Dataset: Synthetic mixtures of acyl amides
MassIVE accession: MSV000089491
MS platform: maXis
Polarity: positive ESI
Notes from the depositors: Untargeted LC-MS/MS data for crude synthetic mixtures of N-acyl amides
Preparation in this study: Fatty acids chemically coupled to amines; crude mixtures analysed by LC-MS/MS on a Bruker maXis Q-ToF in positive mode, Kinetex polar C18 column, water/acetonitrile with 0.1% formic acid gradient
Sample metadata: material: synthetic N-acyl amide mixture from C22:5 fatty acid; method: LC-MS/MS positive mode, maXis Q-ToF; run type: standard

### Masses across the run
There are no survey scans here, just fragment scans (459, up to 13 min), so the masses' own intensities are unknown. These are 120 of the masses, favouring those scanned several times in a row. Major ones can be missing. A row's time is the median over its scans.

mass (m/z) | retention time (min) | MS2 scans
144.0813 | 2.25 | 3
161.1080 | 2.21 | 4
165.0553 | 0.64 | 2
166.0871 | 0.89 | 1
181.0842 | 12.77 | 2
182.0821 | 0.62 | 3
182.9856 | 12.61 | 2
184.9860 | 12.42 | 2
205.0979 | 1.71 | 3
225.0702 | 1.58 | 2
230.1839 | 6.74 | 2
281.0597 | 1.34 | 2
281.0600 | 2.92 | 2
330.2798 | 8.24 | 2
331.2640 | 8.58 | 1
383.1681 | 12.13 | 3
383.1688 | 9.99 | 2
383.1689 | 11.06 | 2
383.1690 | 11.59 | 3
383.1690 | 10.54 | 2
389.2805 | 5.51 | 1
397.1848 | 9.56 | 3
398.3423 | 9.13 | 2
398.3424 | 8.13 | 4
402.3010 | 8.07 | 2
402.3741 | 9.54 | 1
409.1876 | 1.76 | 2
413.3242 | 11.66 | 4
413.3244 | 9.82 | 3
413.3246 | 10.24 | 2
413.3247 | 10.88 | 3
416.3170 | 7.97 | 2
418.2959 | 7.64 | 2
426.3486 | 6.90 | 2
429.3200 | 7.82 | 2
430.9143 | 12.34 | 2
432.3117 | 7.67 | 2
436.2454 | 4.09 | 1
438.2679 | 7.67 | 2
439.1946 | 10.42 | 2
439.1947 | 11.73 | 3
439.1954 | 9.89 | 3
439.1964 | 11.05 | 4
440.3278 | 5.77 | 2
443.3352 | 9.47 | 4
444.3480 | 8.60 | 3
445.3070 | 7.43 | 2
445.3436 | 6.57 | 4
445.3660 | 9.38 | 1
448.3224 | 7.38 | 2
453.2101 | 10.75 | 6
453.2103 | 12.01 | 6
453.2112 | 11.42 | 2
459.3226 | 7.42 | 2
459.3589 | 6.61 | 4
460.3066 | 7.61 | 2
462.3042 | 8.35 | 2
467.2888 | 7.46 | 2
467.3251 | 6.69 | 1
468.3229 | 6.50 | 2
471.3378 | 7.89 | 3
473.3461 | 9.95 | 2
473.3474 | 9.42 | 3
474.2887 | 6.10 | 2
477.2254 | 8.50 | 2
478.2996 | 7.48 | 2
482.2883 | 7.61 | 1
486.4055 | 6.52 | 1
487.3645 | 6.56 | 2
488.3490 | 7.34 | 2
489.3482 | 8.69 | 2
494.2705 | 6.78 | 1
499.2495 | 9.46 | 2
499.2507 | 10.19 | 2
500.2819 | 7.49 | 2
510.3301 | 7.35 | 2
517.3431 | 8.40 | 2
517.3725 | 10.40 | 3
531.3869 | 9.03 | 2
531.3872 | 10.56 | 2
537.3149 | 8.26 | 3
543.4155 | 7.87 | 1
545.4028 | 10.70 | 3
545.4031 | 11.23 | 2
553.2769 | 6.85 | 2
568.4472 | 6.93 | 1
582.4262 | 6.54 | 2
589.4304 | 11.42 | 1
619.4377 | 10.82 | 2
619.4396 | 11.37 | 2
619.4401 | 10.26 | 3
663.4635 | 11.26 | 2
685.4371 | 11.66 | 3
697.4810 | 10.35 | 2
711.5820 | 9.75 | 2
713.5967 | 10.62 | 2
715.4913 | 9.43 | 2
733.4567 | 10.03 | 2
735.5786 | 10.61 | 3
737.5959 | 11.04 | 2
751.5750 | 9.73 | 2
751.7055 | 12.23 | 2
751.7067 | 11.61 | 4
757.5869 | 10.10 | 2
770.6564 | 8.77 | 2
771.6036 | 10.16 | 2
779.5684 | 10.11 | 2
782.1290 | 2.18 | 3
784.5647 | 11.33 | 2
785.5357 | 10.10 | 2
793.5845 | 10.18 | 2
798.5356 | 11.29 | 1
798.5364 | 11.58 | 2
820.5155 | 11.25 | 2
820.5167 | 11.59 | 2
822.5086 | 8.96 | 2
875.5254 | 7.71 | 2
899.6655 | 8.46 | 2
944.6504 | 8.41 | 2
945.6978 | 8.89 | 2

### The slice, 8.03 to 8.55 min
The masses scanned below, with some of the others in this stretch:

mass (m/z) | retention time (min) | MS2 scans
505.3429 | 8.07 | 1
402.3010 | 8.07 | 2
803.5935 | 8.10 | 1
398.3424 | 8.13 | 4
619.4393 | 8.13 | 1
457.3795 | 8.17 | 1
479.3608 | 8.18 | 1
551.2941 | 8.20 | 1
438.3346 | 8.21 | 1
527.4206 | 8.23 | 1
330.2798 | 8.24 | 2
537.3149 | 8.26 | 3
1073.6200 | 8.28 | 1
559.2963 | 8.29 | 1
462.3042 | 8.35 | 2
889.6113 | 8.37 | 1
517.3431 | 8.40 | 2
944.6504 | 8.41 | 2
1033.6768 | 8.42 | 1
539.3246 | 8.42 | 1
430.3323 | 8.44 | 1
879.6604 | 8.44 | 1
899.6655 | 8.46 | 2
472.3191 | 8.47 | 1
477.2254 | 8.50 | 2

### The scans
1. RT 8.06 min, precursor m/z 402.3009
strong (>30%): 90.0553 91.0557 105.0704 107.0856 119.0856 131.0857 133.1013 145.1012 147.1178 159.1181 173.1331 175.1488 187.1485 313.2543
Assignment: Composition C25H40NO3+; not identified further. Class: Carboxylic acids and derivatives.
Peak formulas, by exact mass: m/z 90.0553 C3H8NO2+; m/z 105.0704 C8H9+; m/z 107.0856 C8H11+; m/z 119.0856 C9H11+; m/z 131.0857 C10H11+; m/z 133.1013 C10H13+; m/z 145.1012 C11H13+; m/z 147.1178 C11H15+; m/z 159.1181 C12H15+; m/z 173.1331 C13H17+; m/z 175.1488 C13H19+; m/z 187.1485 C14H19+; m/z 313.2543 C22H33O+ (loss of C3H7NO2)

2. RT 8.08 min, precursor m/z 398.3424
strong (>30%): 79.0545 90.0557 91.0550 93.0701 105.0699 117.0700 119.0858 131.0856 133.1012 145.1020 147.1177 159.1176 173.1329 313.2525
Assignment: Level 3: C27H43NO | [M+H]+ | *NCCCCC with * = one 22:6 acyl chain or isomer. Double-bond position and branching are not determined.
Peak formulas, by exact mass: m/z 79.0545 C6H7+; m/z 91.0550 C7H7+; m/z 93.0701 C7H9+; m/z 105.0699 C8H9+; m/z 117.0700 C9H9+; m/z 119.0858 C9H11+; m/z 131.0856 C10H11+; m/z 133.1012 C10H13+; m/z 145.1020 C11H13+; m/z 147.1177 C11H15+; m/z 159.1176 C12H15+; m/z 173.1329 C13H17+

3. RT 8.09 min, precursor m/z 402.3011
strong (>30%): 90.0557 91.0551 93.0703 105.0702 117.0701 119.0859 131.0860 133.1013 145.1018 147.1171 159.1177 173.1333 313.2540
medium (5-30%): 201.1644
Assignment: Composition C25H40NO3+; not identified further. Class: Carboxylic acids and derivatives.
Peak formulas, by exact mass: m/z 90.0557 C3H8NO2+; m/z 91.0551 C7H7+; m/z 93.0703 C7H9+; m/z 105.0702 C8H9+; m/z 117.0701 C9H9+; m/z 119.0859 C9H11+; m/z 131.0860 C10H11+; m/z 133.1013 C10H13+; m/z 145.1018 C11H13+; m/z 147.1171 C11H15+; m/z 159.1177 C12H15+; m/z 173.1333 C13H17+; m/z 201.1644 C15H21+; m/z 313.2540 C22H33O+ (loss of C3H7NO2)

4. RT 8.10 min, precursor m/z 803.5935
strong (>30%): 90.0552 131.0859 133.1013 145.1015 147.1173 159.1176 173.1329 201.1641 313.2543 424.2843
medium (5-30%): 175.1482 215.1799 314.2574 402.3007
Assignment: Tentatively the lipid FA 20:5 amide of valine (C25H39NO3, [2M+H]+). Another ion of the same compound would help confirm this.
Peak formulas, by exact mass: m/z 90.0552 C3H8NO2+; m/z 131.0859 C10H11+; m/z 133.1013 C10H13+; m/z 145.1015 C11H13+; m/z 147.1173 C11H15+; m/z 159.1176 C12H15+; m/z 173.1329 C13H17+; m/z 175.1482 C13H19+; m/z 201.1641 C15H21+; m/z 215.1799 C16H23+; m/z 313.2543 C22H33O+; m/z 402.3007 C25H40NO3+; m/z 424.2843 C24H40O6+•

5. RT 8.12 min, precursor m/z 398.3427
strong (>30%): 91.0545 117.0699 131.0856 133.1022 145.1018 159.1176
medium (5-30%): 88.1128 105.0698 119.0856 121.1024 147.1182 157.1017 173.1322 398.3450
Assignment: Lipid *NCCCCC with * = one 22:6 acyl chain (C27H43NO, [M+H]+), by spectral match.
Peak formulas, by exact mass: m/z 88.1128 C5H14N+; m/z 91.0545 C7H7+; m/z 105.0698 C8H9+; m/z 117.0699 C9H9+; m/z 119.0856 C9H11+; m/z 121.1024 C9H13+; m/z 131.0856 C10H11+; m/z 133.1022 C10H13+; m/z 145.1018 C11H13+; m/z 147.1182 C11H15+; m/z 157.1017 C12H13+; m/z 159.1176 C12H15+; m/z 173.1322 C13H17+; m/z 398.3450 precursor

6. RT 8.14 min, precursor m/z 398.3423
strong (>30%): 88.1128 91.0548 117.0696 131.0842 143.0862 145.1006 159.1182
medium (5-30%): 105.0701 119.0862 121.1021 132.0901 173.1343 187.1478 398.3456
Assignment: Likely amylamine-C22:6, CCC=CCC=CCC=CCC=CCC=CCC=CCCC(=O)NCCCCC or a close isomer (C27H43NO, [M+H]+). Class: Fatty Acyls.
Peak formulas, by exact mass: m/z 88.1128 C5H14N+; m/z 91.0548 C7H7+; m/z 105.0701 C8H9+; m/z 117.0696 C9H9+; m/z 119.0862 C9H11+; m/z 121.1021 C9H13+; m/z 143.0862 C11H11+; m/z 159.1182 C12H15+; m/z 398.3456 precursor
Possible structures for C27H43NO [M+H]+ (probability): amylamine-C22:6, CCC=CCC=CCC=CCC=CCC=CCC=CCCC(=O)NCCCCC 21%; none of these 79%

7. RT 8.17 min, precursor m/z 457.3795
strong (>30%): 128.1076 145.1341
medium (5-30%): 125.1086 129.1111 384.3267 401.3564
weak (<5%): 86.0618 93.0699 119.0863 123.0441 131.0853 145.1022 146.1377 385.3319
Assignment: Ion C29H49N2O2+, likely [M+H]+ of C29H48N2O2; structure open.
Peak formulas, by exact mass: m/z 125.1086 C7H13N2+; m/z 128.1076 C7H14NO+; m/z 131.0853 C10H11+; m/z 145.1341 C7H17N2O+; m/z 384.3267 C26H42NO+ (loss of C3H7NO)

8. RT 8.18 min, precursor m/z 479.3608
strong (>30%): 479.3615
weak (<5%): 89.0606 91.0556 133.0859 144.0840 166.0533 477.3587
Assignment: Elutes with scan 7, and the two masses fit one molecule, C29H48N2O2, as [M+H]+ there and [M+Na]+ here. That would make the ion C29H48N2NaO2+.

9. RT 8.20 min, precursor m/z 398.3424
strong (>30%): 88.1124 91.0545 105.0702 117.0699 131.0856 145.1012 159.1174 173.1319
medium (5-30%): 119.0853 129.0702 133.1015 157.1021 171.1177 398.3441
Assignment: Likely amylamine-C22:6, CCC=CCC=CCC=CCC=CCC=CCC=CCCC(=O)NCCCCC or a close isomer (C27H43NO, [M+H]+). Class: Fatty Acyls.
Peak formulas, by exact mass: m/z 88.1124 C5H14N+; m/z 91.0545 C7H7+; m/z 105.0702 C8H9+; m/z 117.0699 C9H9+; m/z 119.0853 C9H11+; m/z 129.0702 C10H9+; m/z 131.0856 C10H11+; m/z 133.1015 C10H13+; m/z 145.1012 C11H13+; m/z 157.1021 C12H13+; m/z 159.1174 C12H15+; m/z 171.1177 C13H15+; m/z 398.3441 precursor
Possible structures for C27H43NO [M+H]+ (probability): amylamine-C22:6, CCC=CCC=CCC=CCC=CCC=CCC=CCCC(=O)NCCCCC 21%; none of these 79%

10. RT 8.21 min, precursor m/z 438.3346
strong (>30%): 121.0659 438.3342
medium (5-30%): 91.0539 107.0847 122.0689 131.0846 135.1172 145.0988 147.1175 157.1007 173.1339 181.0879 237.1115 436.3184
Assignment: By mass alone: 147.1175 C11H15+, 135.1172 C10H15+. Formula candidates: C22H49NO5P+, score 0.16.

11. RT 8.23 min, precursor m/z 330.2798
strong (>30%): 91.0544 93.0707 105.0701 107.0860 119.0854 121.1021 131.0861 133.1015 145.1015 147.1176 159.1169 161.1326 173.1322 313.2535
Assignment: Composition C22H36NO+; not identified further.
Peak formulas, by exact mass: m/z 91.0544 C7H7+; m/z 93.0707 C7H9+; m/z 105.0701 C8H9+; m/z 107.0860 C8H11+; m/z 119.0854 C9H11+; m/z 121.1021 C9H13+; m/z 131.0861 C10H11+; m/z 133.1015 C10H13+; m/z 145.1015 C11H13+; m/z 147.1176 C11H15+; m/z 159.1169 C12H15+; m/z 161.1326 C12H17+; m/z 173.1322 C13H17+; m/z 313.2535 C22H33O+ (loss of NH3)

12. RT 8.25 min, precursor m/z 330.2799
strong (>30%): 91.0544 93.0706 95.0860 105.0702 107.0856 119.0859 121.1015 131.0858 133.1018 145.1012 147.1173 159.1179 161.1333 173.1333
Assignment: Composition C22H36NO+; not identified further.
Peak formulas, by exact mass: m/z 91.0544 C7H7+; m/z 93.0706 C7H9+; m/z 95.0860 C7H11+; m/z 105.0702 C8H9+; m/z 107.0856 C8H11+; m/z 119.0859 C9H11+; m/z 121.1015 C9H13+; m/z 131.0858 C10H11+; m/z 133.1018 C10H13+; m/z 145.1012 C11H13+; m/z 147.1173 C11H15+; m/z 159.1179 C12H15+; m/z 161.1333 C12H17+; m/z 173.1333 C13H17+

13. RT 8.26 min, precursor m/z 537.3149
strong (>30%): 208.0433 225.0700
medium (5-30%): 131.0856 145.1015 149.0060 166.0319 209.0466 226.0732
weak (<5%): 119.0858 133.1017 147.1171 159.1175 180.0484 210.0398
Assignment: By mass alone: 145.1015 C11H13+, 131.0856 C10H11+.

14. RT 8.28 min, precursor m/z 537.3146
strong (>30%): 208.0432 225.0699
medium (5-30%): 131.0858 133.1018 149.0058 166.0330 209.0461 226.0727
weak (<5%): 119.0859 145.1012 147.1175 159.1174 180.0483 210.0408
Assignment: By mass alone: 133.1018 C10H13+, 131.0858 C10H11+.

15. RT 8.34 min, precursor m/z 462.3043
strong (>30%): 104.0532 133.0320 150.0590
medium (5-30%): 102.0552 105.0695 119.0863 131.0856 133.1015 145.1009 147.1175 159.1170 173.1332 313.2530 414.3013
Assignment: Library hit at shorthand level: FA 22:5 amide of methionine | C27H43NO3S | [M+H]+. Class: N-acyl amide.
Peak formulas, by exact mass: m/z 102.0552 C4H8NO2+; m/z 104.0532 C4H10NS+; m/z 105.0695 C8H9+; m/z 119.0863 C9H11+; m/z 131.0856 C10H11+; m/z 133.0320 C5H9O2S+; m/z 133.1015 C10H13+; m/z 145.1009 C11H13+; m/z 147.1175 C11H15+; m/z 150.0590 C5H12NO2S+; m/z 159.1170 C12H15+; m/z 173.1332 C13H17+; m/z 313.2530 C22H33O+; m/z 414.3013 C26H40NO3+ (loss of CH4S)

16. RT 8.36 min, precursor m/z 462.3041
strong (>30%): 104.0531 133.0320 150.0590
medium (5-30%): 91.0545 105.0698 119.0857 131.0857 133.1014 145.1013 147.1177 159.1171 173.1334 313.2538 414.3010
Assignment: C27H43NO3S, seen as [M+H]+: FA 22:5 amide of methionine. Class: N-acyl amide.
Peak formulas, by exact mass: m/z 91.0545 C7H7+; m/z 104.0531 C4H10NS+; m/z 105.0698 C8H9+; m/z 119.0857 C9H11+; m/z 131.0857 C10H11+; m/z 133.0320 C5H9O2S+; m/z 133.1014 C10H13+; m/z 145.1013 C11H13+; m/z 147.1177 C11H15+; m/z 150.0590 C5H12NO2S+; m/z 159.1171 C12H15+; m/z 173.1334 C13H17+; m/z 313.2538 C22H33O+; m/z 414.3010 C26H40NO3+ (loss of CH4S)

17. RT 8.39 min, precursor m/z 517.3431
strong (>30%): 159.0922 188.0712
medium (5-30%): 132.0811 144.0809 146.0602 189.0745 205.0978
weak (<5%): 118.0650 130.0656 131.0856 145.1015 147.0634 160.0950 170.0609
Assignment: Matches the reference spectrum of FA 22:5 amide of tryptophan: C33H44N2O3, ion [M+H]+. Class: N-acyl amide.
Peak formulas, by exact mass: m/z 118.0650 C8H8N+; m/z 130.0656 C9H8N+; m/z 131.0856 C10H11+; m/z 132.0811 C9H10N+; m/z 144.0809 C10H10N+; m/z 145.1015 C11H13+; m/z 146.0602 C9H8NO+; m/z 159.0922 C10H11N2+; m/z 170.0609 C11H8NO+; m/z 188.0712 C11H10NO2+; m/z 205.0978 C11H13N2O2+

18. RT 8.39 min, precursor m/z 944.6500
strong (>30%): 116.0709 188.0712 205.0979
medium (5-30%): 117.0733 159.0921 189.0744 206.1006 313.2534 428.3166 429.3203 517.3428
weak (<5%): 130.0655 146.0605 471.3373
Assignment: By mass alone: 159.0921 C10H11N2+, 116.0709 C5H10NO2+. Possible markers: 159.0921 (tryptophan immonium).

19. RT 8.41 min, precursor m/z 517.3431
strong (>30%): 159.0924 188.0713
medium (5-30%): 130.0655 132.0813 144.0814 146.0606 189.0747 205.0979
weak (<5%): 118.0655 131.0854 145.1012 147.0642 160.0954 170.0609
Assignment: [M+H]+ of FA 22:5 amide of tryptophan, C33H44N2O3; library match, given at the level the spectrum supports. (N-acyl amide).
Peak formulas, by exact mass: m/z 118.0655 C8H8N+; m/z 130.0655 C9H8N+; m/z 131.0854 C10H11+; m/z 132.0813 C9H10N+; m/z 144.0814 C10H10N+; m/z 145.1012 C11H13+; m/z 146.0606 C9H8NO+; m/z 159.0924 C10H11N2+; m/z 170.0609 C11H8NO+; m/z 188.0713 C11H10NO2+; m/z 205.0979 C11H13N2O2+

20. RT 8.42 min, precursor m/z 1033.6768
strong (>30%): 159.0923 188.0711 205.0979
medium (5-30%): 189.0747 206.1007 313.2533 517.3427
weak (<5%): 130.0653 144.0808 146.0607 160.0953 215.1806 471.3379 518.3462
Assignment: Elutes with scan 17, and the two masses fit one molecule, C33H44N2O3, as [M+H]+ there and [2M+H]+ here. That would make the ion C66H89N4O6+.
Peak formulas, by exact mass: m/z 130.0653 C9H8N+; m/z 146.0607 C9H8NO+; m/z 159.0923 C10H11N2+; m/z 188.0711 C11H10NO2+; m/z 205.0979 C11H13N2O2+; m/z 313.2533 C22H33O+; m/z 471.3379 C32H43N2O+; m/z 517.3427 C33H45N2O3+

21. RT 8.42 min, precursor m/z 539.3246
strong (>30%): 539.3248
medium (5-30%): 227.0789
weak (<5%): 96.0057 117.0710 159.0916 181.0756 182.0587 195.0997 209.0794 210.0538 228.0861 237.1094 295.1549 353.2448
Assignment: Elutes with scan 17, and together they fit one molecule, C33H44N2O3, as [M+H]+ there and [M+Na]+ here. The ion is then C33H44N2NaO3+.
Peak formulas, by exact mass: m/z 96.0057 C2H3NNaO2+; m/z 117.0710 C9H9+; m/z 159.0916 C10H11N2+; m/z 182.0587 C10H9NNaO+; m/z 195.0997 C9H16NaO3+; m/z 210.0538 C11H9NNaO2+; m/z 227.0789 C11H12N2NaO2+; m/z 539.3248 precursor

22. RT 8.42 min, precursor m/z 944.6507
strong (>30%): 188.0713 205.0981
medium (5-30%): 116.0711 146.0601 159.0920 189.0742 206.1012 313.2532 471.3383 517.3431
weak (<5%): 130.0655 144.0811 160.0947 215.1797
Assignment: By mass alone: 159.0920 C10H11N2+, 146.0601 C9H8NO+, 116.0711 C5H10NO2+. Possible markers: 159.0920 (tryptophan immonium).

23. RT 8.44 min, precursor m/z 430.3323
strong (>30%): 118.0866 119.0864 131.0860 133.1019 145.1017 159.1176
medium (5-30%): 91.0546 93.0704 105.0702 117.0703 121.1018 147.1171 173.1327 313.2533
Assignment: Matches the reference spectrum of FA 22:5 amide of valine: C27H43NO3, ion [M+H]+. Belongs to N-acyl amide.
Peak formulas, by exact mass: m/z 91.0546 C7H7+; m/z 93.0704 C7H9+; m/z 105.0702 C8H9+; m/z 117.0703 C9H9+; m/z 118.0866 C5H12NO2+; m/z 119.0864 C9H11+; m/z 121.1018 C9H13+; m/z 131.0860 C10H11+; m/z 133.1019 C10H13+; m/z 145.1017 C11H13+; m/z 147.1171 C11H15+; m/z 159.1176 C12H15+; m/z 173.1327 C13H17+; m/z 313.2533 C22H33O+

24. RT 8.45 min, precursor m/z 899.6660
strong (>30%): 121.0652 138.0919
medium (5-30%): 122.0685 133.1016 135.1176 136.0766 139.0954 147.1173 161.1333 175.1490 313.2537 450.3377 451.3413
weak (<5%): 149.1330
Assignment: By mass alone: 161.1333 C12H17+, 147.1173 C11H15+, 138.0919 C8H12NO+, 136.0766 C8H10NO+, 135.1176 C10H15+, 133.1016 C10H13+, 121.0652 C8H9O+.

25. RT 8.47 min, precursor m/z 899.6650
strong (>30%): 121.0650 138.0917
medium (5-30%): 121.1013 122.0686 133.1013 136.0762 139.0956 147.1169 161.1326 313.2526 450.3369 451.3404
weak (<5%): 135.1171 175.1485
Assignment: By mass alone: 161.1326 C12H17+, 147.1169 C11H15+, 138.0917 C8H12NO+, 136.0762 C8H10NO+, 133.1013 C10H13+, 121.1013 C9H13+, 121.0650 C8H9O+.

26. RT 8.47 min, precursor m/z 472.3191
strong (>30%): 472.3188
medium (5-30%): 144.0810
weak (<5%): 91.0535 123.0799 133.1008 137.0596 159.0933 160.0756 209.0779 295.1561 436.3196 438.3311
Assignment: Composition C30H43NNaO2+; not identified further. Another ion of the same compound would help confirm this.
Peak formulas, by exact mass: m/z 123.0799 C8H11O+; m/z 133.1008 C10H13+; m/z 137.0596 C8H9O2+; m/z 144.0810 C10H10N+; m/z 160.0756 C10H10NO+; m/z 295.1561 C17H22NNaO2+•; m/z 472.3188 precursor

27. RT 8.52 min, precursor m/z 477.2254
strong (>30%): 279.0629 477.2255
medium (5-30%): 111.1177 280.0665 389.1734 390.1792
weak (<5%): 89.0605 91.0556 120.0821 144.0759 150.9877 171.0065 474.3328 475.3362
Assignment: [M+Na]+ of C27H34O6; a weak lead is CC(C)C(=O)OCC(C)(C)C(OC(=O)c1ccccc1C(=O)OCc1ccccc1)C(C)C or something close to it. Class: Benzene and substituted derivatives.
Peak formulas, by exact mass: m/z 111.1177 C8H15+; m/z 279.0629 C15H12NaO4+; m/z 389.1734 C23H26NaO4+ (loss of C4H8O2); m/z 477.2255 precursor

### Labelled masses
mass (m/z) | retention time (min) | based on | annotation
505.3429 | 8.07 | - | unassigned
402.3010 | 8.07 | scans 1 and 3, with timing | probably [M+H]+ of the molecule that gives 803.5935 (tentatively FA 20:5 amide of valine)
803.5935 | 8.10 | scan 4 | tentatively FA 20:5 amide of valine, C25H39NO3 [2M+H]+
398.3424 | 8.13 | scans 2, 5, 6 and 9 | likely amylamine-C22:6 or an isomer, C27H43NO [M+H]+
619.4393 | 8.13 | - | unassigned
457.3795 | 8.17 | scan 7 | probably C29H48N2O2 [M+H]+
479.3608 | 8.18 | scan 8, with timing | probably [M+Na]+ of the molecule that gives 457.3795 (C29H48N2O2)
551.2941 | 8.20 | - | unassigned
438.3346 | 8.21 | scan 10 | unassigned
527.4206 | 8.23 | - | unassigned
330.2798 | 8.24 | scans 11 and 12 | C22H36NO+
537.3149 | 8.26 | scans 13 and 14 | unassigned
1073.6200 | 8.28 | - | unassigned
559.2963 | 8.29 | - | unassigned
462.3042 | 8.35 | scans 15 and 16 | putatively FA 22:5 amide of methionine, C27H43NO3S [M+H]+
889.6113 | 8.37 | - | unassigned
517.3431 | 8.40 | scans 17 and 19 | putatively FA 22:5 amide of tryptophan, C33H44N2O3 [M+H]+
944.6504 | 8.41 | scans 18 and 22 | unassigned
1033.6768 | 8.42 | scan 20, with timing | probably [2M+H]+ of the molecule that gives 517.3431 (putatively FA 22:5 amide of tryptophan)
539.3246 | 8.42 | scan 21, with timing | probably [M+Na]+ of the molecule that gives 517.3431 (putatively FA 22:5 amide of tryptophan)
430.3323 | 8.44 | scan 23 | putatively FA 22:5 amide of valine, C27H43NO3 [M+H]+
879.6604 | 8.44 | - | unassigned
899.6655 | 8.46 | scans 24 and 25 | unassigned
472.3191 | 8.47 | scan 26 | probably C30H43NNaO2+
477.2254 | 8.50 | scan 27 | tentatively CC(C)C(=O)OCC(C)(C)C(OC(=O)c1ccccc1C(=O)OCc1ccccc1)C(C)C or an isomer, C27H34O6 [M+Na]+, usually a lab contaminant

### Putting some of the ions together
- At 8.10 min, 2 masses probably come from one molecule, tentatively FA 20:5 amide of valine (C25H39NO3): 803.5935 [2M+H]+ and 402.3010 [M+H]+.
- At 8.17 min, 2 masses probably come from one molecule, C29H48N2O2: 457.3795 [M+H]+ and 479.3608 [M+Na]+.
- At 8.40 min, 3 masses probably come from one molecule, putatively FA 22:5 amide of tryptophan (C33H44N2O3): 517.3431 [M+H]+, 539.3246 [M+Na]+ and 1033.6768 [2M+H]+.